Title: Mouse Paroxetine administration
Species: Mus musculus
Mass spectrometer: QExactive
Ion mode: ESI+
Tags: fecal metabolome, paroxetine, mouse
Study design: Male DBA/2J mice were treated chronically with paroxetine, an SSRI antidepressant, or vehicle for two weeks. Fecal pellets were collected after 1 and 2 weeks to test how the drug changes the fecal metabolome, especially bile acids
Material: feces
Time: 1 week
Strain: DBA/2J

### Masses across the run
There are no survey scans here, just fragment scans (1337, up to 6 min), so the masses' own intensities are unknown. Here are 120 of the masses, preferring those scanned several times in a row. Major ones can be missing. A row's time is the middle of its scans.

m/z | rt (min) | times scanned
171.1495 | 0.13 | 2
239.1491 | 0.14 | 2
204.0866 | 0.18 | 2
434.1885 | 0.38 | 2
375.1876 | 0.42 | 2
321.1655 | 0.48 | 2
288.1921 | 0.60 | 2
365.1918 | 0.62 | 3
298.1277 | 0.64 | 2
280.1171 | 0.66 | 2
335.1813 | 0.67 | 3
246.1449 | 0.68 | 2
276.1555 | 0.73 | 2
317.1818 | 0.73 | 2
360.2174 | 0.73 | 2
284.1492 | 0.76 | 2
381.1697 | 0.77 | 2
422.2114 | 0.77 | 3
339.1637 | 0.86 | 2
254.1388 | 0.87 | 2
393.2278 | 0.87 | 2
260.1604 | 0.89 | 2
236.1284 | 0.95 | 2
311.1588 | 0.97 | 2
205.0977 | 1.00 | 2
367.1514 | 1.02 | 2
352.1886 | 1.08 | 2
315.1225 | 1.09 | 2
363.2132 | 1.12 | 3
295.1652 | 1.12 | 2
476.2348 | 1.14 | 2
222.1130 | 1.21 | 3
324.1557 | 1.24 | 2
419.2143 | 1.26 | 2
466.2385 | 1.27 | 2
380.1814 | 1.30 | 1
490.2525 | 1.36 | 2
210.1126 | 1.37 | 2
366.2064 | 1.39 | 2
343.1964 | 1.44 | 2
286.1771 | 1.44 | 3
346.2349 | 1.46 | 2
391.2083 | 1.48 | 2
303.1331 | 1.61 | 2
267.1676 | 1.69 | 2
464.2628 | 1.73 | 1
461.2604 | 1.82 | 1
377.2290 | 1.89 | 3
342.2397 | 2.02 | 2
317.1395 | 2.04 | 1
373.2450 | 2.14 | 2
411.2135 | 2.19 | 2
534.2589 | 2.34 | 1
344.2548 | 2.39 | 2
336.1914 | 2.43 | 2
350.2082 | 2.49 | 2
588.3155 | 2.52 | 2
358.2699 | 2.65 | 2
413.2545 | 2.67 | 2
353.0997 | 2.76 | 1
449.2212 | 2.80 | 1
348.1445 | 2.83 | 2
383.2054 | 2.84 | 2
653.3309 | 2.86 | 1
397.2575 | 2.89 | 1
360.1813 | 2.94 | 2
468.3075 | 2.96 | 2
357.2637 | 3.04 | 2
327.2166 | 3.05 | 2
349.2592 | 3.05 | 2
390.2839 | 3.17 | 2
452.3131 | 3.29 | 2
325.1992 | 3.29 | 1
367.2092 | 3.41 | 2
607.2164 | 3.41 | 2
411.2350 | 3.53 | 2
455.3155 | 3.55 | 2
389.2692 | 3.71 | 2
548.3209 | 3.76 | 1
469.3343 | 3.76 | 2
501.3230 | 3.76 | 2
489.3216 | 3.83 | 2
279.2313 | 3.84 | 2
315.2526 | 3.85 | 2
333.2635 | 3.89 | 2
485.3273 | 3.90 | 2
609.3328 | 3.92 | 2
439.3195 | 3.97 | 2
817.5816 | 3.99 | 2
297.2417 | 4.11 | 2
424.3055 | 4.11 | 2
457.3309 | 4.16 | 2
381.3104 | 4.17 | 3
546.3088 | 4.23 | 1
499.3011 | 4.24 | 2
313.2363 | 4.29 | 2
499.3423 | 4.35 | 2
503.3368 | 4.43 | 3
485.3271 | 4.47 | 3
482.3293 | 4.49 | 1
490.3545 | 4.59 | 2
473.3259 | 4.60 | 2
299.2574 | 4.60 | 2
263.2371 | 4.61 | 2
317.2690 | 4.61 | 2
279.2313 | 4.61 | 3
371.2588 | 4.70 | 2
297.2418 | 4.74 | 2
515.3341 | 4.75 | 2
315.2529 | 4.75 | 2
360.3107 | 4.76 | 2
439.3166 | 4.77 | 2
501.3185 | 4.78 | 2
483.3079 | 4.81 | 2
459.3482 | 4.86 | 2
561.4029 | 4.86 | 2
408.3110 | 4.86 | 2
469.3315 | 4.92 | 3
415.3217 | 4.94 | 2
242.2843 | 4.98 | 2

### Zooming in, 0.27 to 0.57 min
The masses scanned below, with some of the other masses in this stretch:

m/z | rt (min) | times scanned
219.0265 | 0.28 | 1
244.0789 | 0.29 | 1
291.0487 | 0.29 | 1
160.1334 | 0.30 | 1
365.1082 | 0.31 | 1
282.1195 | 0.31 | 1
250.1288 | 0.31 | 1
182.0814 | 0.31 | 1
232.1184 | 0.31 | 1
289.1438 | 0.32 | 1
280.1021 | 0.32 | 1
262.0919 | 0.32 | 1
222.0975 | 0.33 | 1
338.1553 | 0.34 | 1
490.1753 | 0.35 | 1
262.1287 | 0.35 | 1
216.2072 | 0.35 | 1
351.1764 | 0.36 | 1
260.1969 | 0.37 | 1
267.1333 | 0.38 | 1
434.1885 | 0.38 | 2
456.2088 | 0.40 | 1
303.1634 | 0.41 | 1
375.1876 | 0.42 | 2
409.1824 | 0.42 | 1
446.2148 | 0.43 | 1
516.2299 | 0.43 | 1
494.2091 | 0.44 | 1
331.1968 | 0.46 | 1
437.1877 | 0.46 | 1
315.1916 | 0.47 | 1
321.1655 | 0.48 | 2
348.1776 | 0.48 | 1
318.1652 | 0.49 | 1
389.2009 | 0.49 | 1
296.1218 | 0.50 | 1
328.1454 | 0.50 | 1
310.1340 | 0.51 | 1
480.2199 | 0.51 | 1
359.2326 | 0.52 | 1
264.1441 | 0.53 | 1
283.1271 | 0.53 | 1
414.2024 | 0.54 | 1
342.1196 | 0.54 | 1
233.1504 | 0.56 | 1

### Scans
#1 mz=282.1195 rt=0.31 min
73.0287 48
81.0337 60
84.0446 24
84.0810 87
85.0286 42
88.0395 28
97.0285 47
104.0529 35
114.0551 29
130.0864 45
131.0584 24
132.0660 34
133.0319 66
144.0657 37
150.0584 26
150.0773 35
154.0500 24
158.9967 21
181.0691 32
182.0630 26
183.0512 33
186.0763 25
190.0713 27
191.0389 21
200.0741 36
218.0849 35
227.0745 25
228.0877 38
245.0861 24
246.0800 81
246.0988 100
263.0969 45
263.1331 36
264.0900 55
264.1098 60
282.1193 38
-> Ion formula probably C10H20NO8+.
Assigned peaks: 282.1193 C10H20NO8+ (precursor); 264.1098 C10H18NO7+; 246.0988 C10H16NO6+; 228.0877 C10H14NO5+; 227.0745 C7H15O8+; 190.0713 C7H12NO5+; 186.0763 C8H12NO4+; 183.0512 C5H11O7+; 154.0500 C7H8NO3+; 150.0773 C5H12NO4+; 144.0657 C6H10NO3+; 132.0660 C5H10NO3+; 130.0864 C6H12NO2+; 114.0551 C5H8NO2+; 97.0285 C5H5O2+; 88.0395 C3H6NO2+; 85.0286 C4H5O2+; 84.0810 C5H10N+; 84.0446 C4H6NO+; 81.0337 C5H5O+; 73.0287 C3H5O2+

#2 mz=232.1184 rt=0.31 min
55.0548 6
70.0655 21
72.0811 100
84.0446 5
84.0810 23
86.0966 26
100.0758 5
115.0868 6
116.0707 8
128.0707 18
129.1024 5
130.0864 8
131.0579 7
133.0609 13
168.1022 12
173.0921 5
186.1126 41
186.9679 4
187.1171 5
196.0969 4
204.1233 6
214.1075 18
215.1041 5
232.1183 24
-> Ion C10H18NO5+, likely [M+H]+ of C10H17NO5; structure open. Likely class: Carboxylic acids and derivatives.
Assigned peaks: 232.1183 C10H18NO5+ (precursor); 214.1075 C10H16NO4+; 204.1233 C9H18NO4+; 196.0969 C10H14NO3+; 186.1126 C9H16NO3+; 168.1022 C9H14NO2+; 130.0864 C6H12NO2+; 128.0707 C6H10NO2+; 116.0707 C5H10NO2+; 100.0758 C5H10NO+; 86.0966 C5H12N+; 84.0810 C5H10N+; 84.0446 C4H6NO+; 72.0811 C4H10N+; 70.0655 C4H8N+; 55.0548 C4H7+

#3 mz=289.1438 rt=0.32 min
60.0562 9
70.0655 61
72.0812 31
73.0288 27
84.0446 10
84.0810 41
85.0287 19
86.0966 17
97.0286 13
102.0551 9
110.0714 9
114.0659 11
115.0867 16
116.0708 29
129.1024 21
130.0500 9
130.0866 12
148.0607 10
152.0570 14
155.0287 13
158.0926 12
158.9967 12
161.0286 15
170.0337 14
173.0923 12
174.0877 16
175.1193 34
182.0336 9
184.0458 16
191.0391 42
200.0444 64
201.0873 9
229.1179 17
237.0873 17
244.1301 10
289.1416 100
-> By mass alone: 116.0708 C5H10NO2+, 115.0867 C5H11N2O+, 102.0551 C4H8NO2+, 86.0966 C5H12N+, 85.0287 C4H5O2+, 84.0810 C5H10N+, 84.0446 C4H6NO+, 73.0288 C3H5O2+, 72.0812 C4H10N+, 70.0655 C4H8N+. No confident formula. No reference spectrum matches.

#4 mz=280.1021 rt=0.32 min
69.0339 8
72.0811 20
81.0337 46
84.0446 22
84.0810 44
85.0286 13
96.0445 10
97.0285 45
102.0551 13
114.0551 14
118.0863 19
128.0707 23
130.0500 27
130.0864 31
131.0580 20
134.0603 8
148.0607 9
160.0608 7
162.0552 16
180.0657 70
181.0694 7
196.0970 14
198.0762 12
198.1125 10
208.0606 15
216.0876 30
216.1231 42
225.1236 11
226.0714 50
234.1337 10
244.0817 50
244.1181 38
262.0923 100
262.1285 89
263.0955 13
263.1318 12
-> Ion formula probably C10H18NO8+. Another ion of the same compound would help confirm this.
Assigned peaks: 262.0923 C10H16NO7+; 244.0817 C10H14NO6+; 226.0714 C10H12NO5+; 216.0876 C9H14NO5+; 208.0606 C10H10NO4+; 198.0762 C9H12NO4+; 180.0657 C9H10NO3+; 162.0552 C9H8NO2+; 160.0608 C6H10NO4+; 148.0607 C5H10NO4+; 134.0603 C8H8NO+; 130.0864 C6H12NO2+; 130.0500 C5H8NO3+; 128.0707 C6H10NO2+; 118.0863 C5H12NO2+; 114.0551 C5H8NO2+; 102.0551 C4H8NO2+; 97.0285 C5H5O2+; 96.0445 C5H6NO+; 85.0286 C4H5O2+; 84.0810 C5H10N+; 84.0446 C4H6NO+; 81.0337 C5H5O+; 72.0811 C4H10N+; 69.0339 C4H5O+

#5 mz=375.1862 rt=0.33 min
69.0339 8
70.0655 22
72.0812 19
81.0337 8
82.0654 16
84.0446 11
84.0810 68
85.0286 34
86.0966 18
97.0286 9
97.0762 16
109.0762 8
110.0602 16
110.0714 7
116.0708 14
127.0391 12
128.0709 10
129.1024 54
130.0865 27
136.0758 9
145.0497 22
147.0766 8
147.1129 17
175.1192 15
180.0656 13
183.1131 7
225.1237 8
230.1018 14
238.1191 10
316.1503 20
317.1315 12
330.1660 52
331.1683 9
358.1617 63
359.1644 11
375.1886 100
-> Ion C15H27N4O7+, likely [M+H]+ of C15H26N4O7; structure open.
Assigned peaks: 375.1886 C15H27N4O7+ (precursor); 358.1617 C15H24N3O7+; 330.1660 C14H24N3O6+; 316.1503 C13H22N3O6+; 238.1191 C11H16N3O3+; 230.1018 C10H16NO5+; 225.1237 C11H17N2O3+; 183.1131 C9H15N2O2+; 180.0656 C9H10NO3+; 175.1192 C6H15N4O2+; 147.1129 C6H15N2O2+; 147.0766 C5H11N2O3+; 136.0758 C8H10NO+; 130.0865 C6H12NO2+; 128.0709 C6H10NO2+; 127.0391 C6H7O3+; 116.0708 C5H10NO2+; 110.0714 C5H8N3+; 110.0602 C6H8NO+; 109.0762 C6H9N2+; 97.0762 C5H9N2+; 97.0286 C5H5O2+; 86.0966 C5H12N+; 85.0286 C4H5O2+; 84.0810 C5H10N+; 84.0446 C4H6NO+; 82.0654 C5H8N+; 81.0337 C5H5O+; 72.0812 C4H10N+; 70.0655 C4H8N+; 69.0339 C4H5O+

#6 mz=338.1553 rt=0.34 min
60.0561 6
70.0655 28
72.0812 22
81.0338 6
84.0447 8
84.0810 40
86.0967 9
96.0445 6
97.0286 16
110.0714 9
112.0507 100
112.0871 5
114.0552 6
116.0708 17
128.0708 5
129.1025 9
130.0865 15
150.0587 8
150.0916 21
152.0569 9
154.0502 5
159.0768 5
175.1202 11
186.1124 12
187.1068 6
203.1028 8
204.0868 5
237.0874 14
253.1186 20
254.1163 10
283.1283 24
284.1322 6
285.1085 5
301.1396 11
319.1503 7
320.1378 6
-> By mass alone: 116.0708 C5H10NO2+, 114.0552 C5H8NO2+, 86.0967 C5H12N+, 84.0810 C5H10N+, 84.0447 C4H6NO+, 72.0812 C4H10N+, 70.0655 C4H8N+. Tentative formulas, best first: C12H24N3O8+ 0.09. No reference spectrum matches.

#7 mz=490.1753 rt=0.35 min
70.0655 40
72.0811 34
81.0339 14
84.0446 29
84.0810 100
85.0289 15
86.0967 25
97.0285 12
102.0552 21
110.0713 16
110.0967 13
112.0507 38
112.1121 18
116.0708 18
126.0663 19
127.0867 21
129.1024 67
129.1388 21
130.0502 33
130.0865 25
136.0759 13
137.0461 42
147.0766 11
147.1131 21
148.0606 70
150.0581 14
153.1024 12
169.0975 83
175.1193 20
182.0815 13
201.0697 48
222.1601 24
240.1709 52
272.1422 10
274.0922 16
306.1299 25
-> By mass alone: 130.0502 C5H8NO3+, 129.1388 C7H17N2+, 116.0708 C5H10NO2+, 112.1121 C7H14N+, 110.0967 C7H12N+, 102.0552 C4H8NO2+, 86.0967 C5H12N+, 85.0289 C4H5O2+, 84.0810 C5H10N+, 84.0446 C4H6NO+, 72.0811 C4H10N+, 70.0655 C4H8N+. No confident formula. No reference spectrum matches.

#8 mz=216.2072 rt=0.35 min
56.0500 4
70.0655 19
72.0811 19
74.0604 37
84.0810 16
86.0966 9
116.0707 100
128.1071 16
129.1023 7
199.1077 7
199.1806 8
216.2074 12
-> Ion C11H26N3O+, likely [M+H]+ of C11H25N3O; structure open.
Assigned peaks: 216.2074 C11H26N3O+ (precursor); 199.1806 C11H23N2O+; 128.1071 C7H14NO+; 86.0966 C5H12N+; 84.0810 C5H10N+; 74.0604 C3H8NO+; 72.0811 C4H10N+; 70.0655 C4H8N+; 56.0500 C3H6N+

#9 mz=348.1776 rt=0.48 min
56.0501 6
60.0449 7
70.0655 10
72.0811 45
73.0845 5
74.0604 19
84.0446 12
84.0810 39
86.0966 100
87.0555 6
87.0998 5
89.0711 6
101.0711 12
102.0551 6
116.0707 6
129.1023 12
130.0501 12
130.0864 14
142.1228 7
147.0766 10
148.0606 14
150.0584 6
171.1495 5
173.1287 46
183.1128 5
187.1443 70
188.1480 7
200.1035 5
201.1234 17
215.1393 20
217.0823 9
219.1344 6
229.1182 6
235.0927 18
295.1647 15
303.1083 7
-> Ion C14H26N3O7+, likely [M+H]+ of C14H25N3O7; structure open. This scan alone may not settle the call.
Assigned peaks: 235.0927 C8H15N2O6+; 229.1182 C10H17N2O4+; 219.1344 C9H19N2O4+; 217.0823 C8H13N2O5+; 215.1393 C10H19N2O3+; 201.1234 C9H17N2O3+; 200.1035 C8H14N3O3+; 187.1443 C9H19N2O2+; 183.1128 C9H15N2O2+; 173.1287 C8H17N2O2+; 171.1495 C9H19N2O+; 148.0606 C5H10NO4+; 147.0766 C5H11N2O3+; 142.1228 C8H16NO+; 130.0864 C6H12NO2+; 130.0501 C5H8NO3+; 116.0707 C5H10NO2+; 102.0551 C4H8NO2+; 101.0711 C4H9N2O+; 89.0711 C3H9N2O+; 87.0555 C3H7N2O+; 86.0966 C5H12N+; 84.0810 C5H10N+; 84.0446 C4H6NO+; 74.0604 C3H8NO+; 72.0811 C4H10N+; 70.0655 C4H8N+; 60.0449 C2H6NO+; 56.0501 C3H6N+

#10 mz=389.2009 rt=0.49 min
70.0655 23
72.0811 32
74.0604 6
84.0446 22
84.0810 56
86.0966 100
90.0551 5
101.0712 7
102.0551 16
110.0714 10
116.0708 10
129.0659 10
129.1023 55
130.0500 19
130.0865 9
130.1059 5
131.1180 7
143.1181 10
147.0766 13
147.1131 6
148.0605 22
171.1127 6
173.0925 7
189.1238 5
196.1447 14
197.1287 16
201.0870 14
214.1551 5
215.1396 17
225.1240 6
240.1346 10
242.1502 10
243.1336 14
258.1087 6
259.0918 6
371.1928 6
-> By mass alone: 130.0500 C5H8NO3+, 116.0708 C5H10NO2+, 102.0551 C4H8NO2+, 101.0712 C4H9N2O+, 90.0551 C3H8NO2+, 86.0966 C5H12N+, 84.0810 C5H10N+, 84.0446 C4H6NO+, 74.0604 C3H8NO+, 72.0811 C4H10N+, 70.0655 C4H8N+. Tentative formulas, best first: C16H29N4O7+ 0.12. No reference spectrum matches.

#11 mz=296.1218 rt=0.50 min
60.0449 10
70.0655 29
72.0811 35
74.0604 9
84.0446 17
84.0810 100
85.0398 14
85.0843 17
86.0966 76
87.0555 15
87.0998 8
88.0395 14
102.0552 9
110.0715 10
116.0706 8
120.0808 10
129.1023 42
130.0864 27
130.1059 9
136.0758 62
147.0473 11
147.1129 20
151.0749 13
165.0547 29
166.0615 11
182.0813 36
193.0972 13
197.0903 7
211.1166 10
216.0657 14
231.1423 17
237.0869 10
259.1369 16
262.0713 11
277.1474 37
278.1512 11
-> By mass alone: 116.0706 C5H10NO2+, 102.0552 C4H8NO2+, 88.0395 C3H6NO2+, 87.0555 C3H7N2O+, 86.0966 C5H12N+, 85.0398 C3H5N2O+, 84.0810 C5H10N+, 84.0446 C4H6NO+, 74.0604 C3H8NO+, 72.0811 C4H10N+, 70.0655 C4H8N+, 60.0449 C2H6NO+. Tentative formulas, best first: C13H18N3O5+ 0.29. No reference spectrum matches.

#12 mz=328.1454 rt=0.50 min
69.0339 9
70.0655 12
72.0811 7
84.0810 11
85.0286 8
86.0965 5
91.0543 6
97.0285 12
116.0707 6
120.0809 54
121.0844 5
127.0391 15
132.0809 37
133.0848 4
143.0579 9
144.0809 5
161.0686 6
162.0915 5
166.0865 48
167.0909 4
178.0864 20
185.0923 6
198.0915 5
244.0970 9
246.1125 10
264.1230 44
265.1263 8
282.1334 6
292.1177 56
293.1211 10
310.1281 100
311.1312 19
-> By mass alone: 132.0809 C9H10N+, 116.0707 C5H10NO2+, 91.0543 C7H7+, 85.0286 C4H5O2+, 84.0810 C5H10N+, 72.0811 C4H10N+, 70.0655 C4H8N+. No confident formula. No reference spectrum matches.

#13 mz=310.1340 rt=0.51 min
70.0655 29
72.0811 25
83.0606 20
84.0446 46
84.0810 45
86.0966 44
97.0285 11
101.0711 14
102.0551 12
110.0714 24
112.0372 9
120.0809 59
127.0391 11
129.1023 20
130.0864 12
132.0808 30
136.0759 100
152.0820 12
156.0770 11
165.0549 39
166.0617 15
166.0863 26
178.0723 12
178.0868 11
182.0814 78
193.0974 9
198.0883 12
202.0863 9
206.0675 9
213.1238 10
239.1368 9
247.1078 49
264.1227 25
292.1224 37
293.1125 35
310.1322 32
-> Losses from the precursor: H2O to 292.1224. By mass alone: 132.0808 C9H10N+, 102.0551 C4H8NO2+, 101.0711 C4H9N2O+, 86.0966 C5H12N+, 84.0810 C5H10N+, 84.0446 C4H6NO+, 83.0606 C4H7N2+, 72.0811 C4H10N+, 70.0655 C4H8N+. No confident formula. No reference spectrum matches.

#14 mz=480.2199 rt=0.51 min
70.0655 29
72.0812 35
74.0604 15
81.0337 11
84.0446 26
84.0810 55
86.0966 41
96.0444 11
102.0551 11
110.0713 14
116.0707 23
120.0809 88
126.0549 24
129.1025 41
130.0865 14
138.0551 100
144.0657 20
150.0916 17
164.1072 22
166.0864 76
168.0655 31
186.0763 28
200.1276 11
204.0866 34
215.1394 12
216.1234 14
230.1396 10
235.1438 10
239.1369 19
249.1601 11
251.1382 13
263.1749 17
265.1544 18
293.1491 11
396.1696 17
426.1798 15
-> By mass alone: 144.0657 C6H10NO3+, 116.0707 C5H10NO2+, 102.0551 C4H8NO2+, 86.0966 C5H12N+, 84.0810 C5H10N+, 84.0446 C4H6NO+, 74.0604 C3H8NO+, 72.0812 C4H10N+, 70.0655 C4H8N+. Tentative formulas, best first: C24H34NO9+ 0.08. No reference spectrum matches.

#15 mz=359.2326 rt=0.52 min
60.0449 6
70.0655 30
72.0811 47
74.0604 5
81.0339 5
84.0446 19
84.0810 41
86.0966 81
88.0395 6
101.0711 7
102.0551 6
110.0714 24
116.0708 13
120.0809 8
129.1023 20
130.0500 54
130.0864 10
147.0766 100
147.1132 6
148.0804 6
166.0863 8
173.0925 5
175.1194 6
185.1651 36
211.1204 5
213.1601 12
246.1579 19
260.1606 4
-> Tentative formulas, best first: C21H31N2O3+ 0.51. Top candidate: [M+H]+ of C21H30N2O3. If C21H31N2O3+: fragments: 213.1601 C11H21N2O2+, 185.1651 C10H21N2O+, 173.0925 C7H13N2O3+, 166.0863 C9H12NO2+, 147.1132 C6H15N2O2+, 147.0766 C5H11N2O3+, 130.0864 C6H12NO2+, 130.0500 C5H8NO3+, 116.0708 C5H10NO2+, 102.0551 C4H8NO2+, 101.0711 C4H9N2O+, 88.0395 C3H6NO2+, 86.0966 C5H12N+, 84.0810 C5H10N+, 84.0446 C4H6NO+, 81.0339 C5H5O+, 74.0604 C3H8NO+, 72.0811 C4H10N+, 70.0655 C4H8N+, 60.0449 C2H6NO+. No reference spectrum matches.

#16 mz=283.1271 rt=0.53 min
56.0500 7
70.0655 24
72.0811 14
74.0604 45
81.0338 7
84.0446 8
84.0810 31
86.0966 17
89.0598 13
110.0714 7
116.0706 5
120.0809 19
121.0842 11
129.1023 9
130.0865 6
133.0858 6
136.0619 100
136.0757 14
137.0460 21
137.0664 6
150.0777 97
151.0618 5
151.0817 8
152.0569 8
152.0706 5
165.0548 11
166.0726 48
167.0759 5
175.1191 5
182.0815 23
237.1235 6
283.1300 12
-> Ion C13H19N2O5+, likely [M+H]+ of C13H18N2O5; structure open.
Assigned peaks: 283.1300 C13H19N2O5+ (precursor); 237.1235 C12H17N2O3+; 182.0815 C9H12NO3+; 165.0548 C9H9O3+; 152.0706 C8H10NO2+; 136.0757 C8H10NO+; 133.0858 C6H13O3+; 130.0865 C6H12NO2+; 116.0706 C5H10NO2+; 89.0598 C4H9O2+; 86.0966 C5H12N+; 84.0810 C5H10N+; 84.0446 C4H6NO+; 81.0338 C5H5O+; 74.0604 C3H8NO+; 72.0811 C4H10N+; 70.0655 C4H8N+; 56.0500 C3H6N+
Ranked candidates for C13H18N2O5 [M+H]+: Thr-Tyr, CC(O)C(N)C(=O)NC(Cc1ccc(O)cc1)C(=O)O: 0.36; not listed: 0.64

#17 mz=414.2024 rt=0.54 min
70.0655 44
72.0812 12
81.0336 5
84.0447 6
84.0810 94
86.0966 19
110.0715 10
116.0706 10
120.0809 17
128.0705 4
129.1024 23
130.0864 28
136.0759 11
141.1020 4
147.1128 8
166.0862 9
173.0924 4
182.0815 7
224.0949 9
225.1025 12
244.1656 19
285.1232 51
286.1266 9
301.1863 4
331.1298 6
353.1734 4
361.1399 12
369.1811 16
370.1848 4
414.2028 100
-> Losses from the precursor: CH3NO to 369.1811. By mass alone: 116.0706 C5H10NO2+, 86.0966 C5H12N+, 84.0810 C5H10N+, 84.0447 C4H6NO+, 72.0812 C4H10N+, 70.0655 C4H8N+. Tentative formulas, best first: C22H28N3O5+ 0.49. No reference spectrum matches.

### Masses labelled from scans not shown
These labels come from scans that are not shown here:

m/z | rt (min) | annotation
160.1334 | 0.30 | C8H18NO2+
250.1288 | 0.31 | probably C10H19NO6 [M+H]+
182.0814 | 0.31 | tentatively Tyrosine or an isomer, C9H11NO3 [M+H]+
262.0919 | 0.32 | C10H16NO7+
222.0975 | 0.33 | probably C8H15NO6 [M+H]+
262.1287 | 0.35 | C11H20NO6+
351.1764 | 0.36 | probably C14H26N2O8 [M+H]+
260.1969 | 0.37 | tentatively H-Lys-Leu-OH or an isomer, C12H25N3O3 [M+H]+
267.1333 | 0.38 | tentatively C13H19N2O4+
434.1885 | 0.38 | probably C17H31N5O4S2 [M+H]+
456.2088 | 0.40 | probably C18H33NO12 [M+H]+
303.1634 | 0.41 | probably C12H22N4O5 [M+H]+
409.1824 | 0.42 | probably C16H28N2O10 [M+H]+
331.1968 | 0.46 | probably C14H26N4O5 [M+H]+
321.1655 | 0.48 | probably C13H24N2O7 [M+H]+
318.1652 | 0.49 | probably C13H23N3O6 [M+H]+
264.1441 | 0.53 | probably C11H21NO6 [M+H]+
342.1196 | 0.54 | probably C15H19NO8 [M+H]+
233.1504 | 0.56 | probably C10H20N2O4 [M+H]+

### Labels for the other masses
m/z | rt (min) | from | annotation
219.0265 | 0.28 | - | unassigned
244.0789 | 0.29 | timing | probably [M+Na]+ of the molecule that gives 222.0975 (C8H15NO6)
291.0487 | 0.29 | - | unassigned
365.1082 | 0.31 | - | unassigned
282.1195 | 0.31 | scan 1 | tentatively C10H20NO8+
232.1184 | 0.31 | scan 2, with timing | probably [M+H-H2O]+ of the molecule that gives 250.1288 (C10H19NO6)
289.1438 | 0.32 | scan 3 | unassigned
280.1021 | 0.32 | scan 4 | tentatively C10H18NO8+
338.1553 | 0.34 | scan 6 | unassigned
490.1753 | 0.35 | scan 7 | unassigned
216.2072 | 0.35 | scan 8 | probably C11H25N3O [M+H]+
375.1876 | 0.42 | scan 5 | probably C15H26N4O7 [M+H]+
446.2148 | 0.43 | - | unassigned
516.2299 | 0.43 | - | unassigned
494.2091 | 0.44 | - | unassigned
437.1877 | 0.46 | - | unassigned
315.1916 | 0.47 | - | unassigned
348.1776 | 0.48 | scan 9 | probably C14H25N3O7 [M+H]+
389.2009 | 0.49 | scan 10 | unassigned
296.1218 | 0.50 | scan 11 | unassigned
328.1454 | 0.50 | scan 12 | unassigned
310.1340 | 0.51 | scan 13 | unassigned
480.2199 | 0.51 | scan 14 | unassigned
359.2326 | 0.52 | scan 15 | unassigned
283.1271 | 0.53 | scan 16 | probably C13H18N2O5 [M+H]+
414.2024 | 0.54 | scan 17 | unassigned

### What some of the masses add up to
- At 0.31 min, 2 masses probably come from one molecule, C10H19NO6: 250.1288 [M+H]+ and 232.1184 [M+H-H2O]+.
- At 0.33 min, 2 masses probably come from one molecule, C8H15NO6: 222.0975 [M+H]+ and 244.0789 [M+Na]+.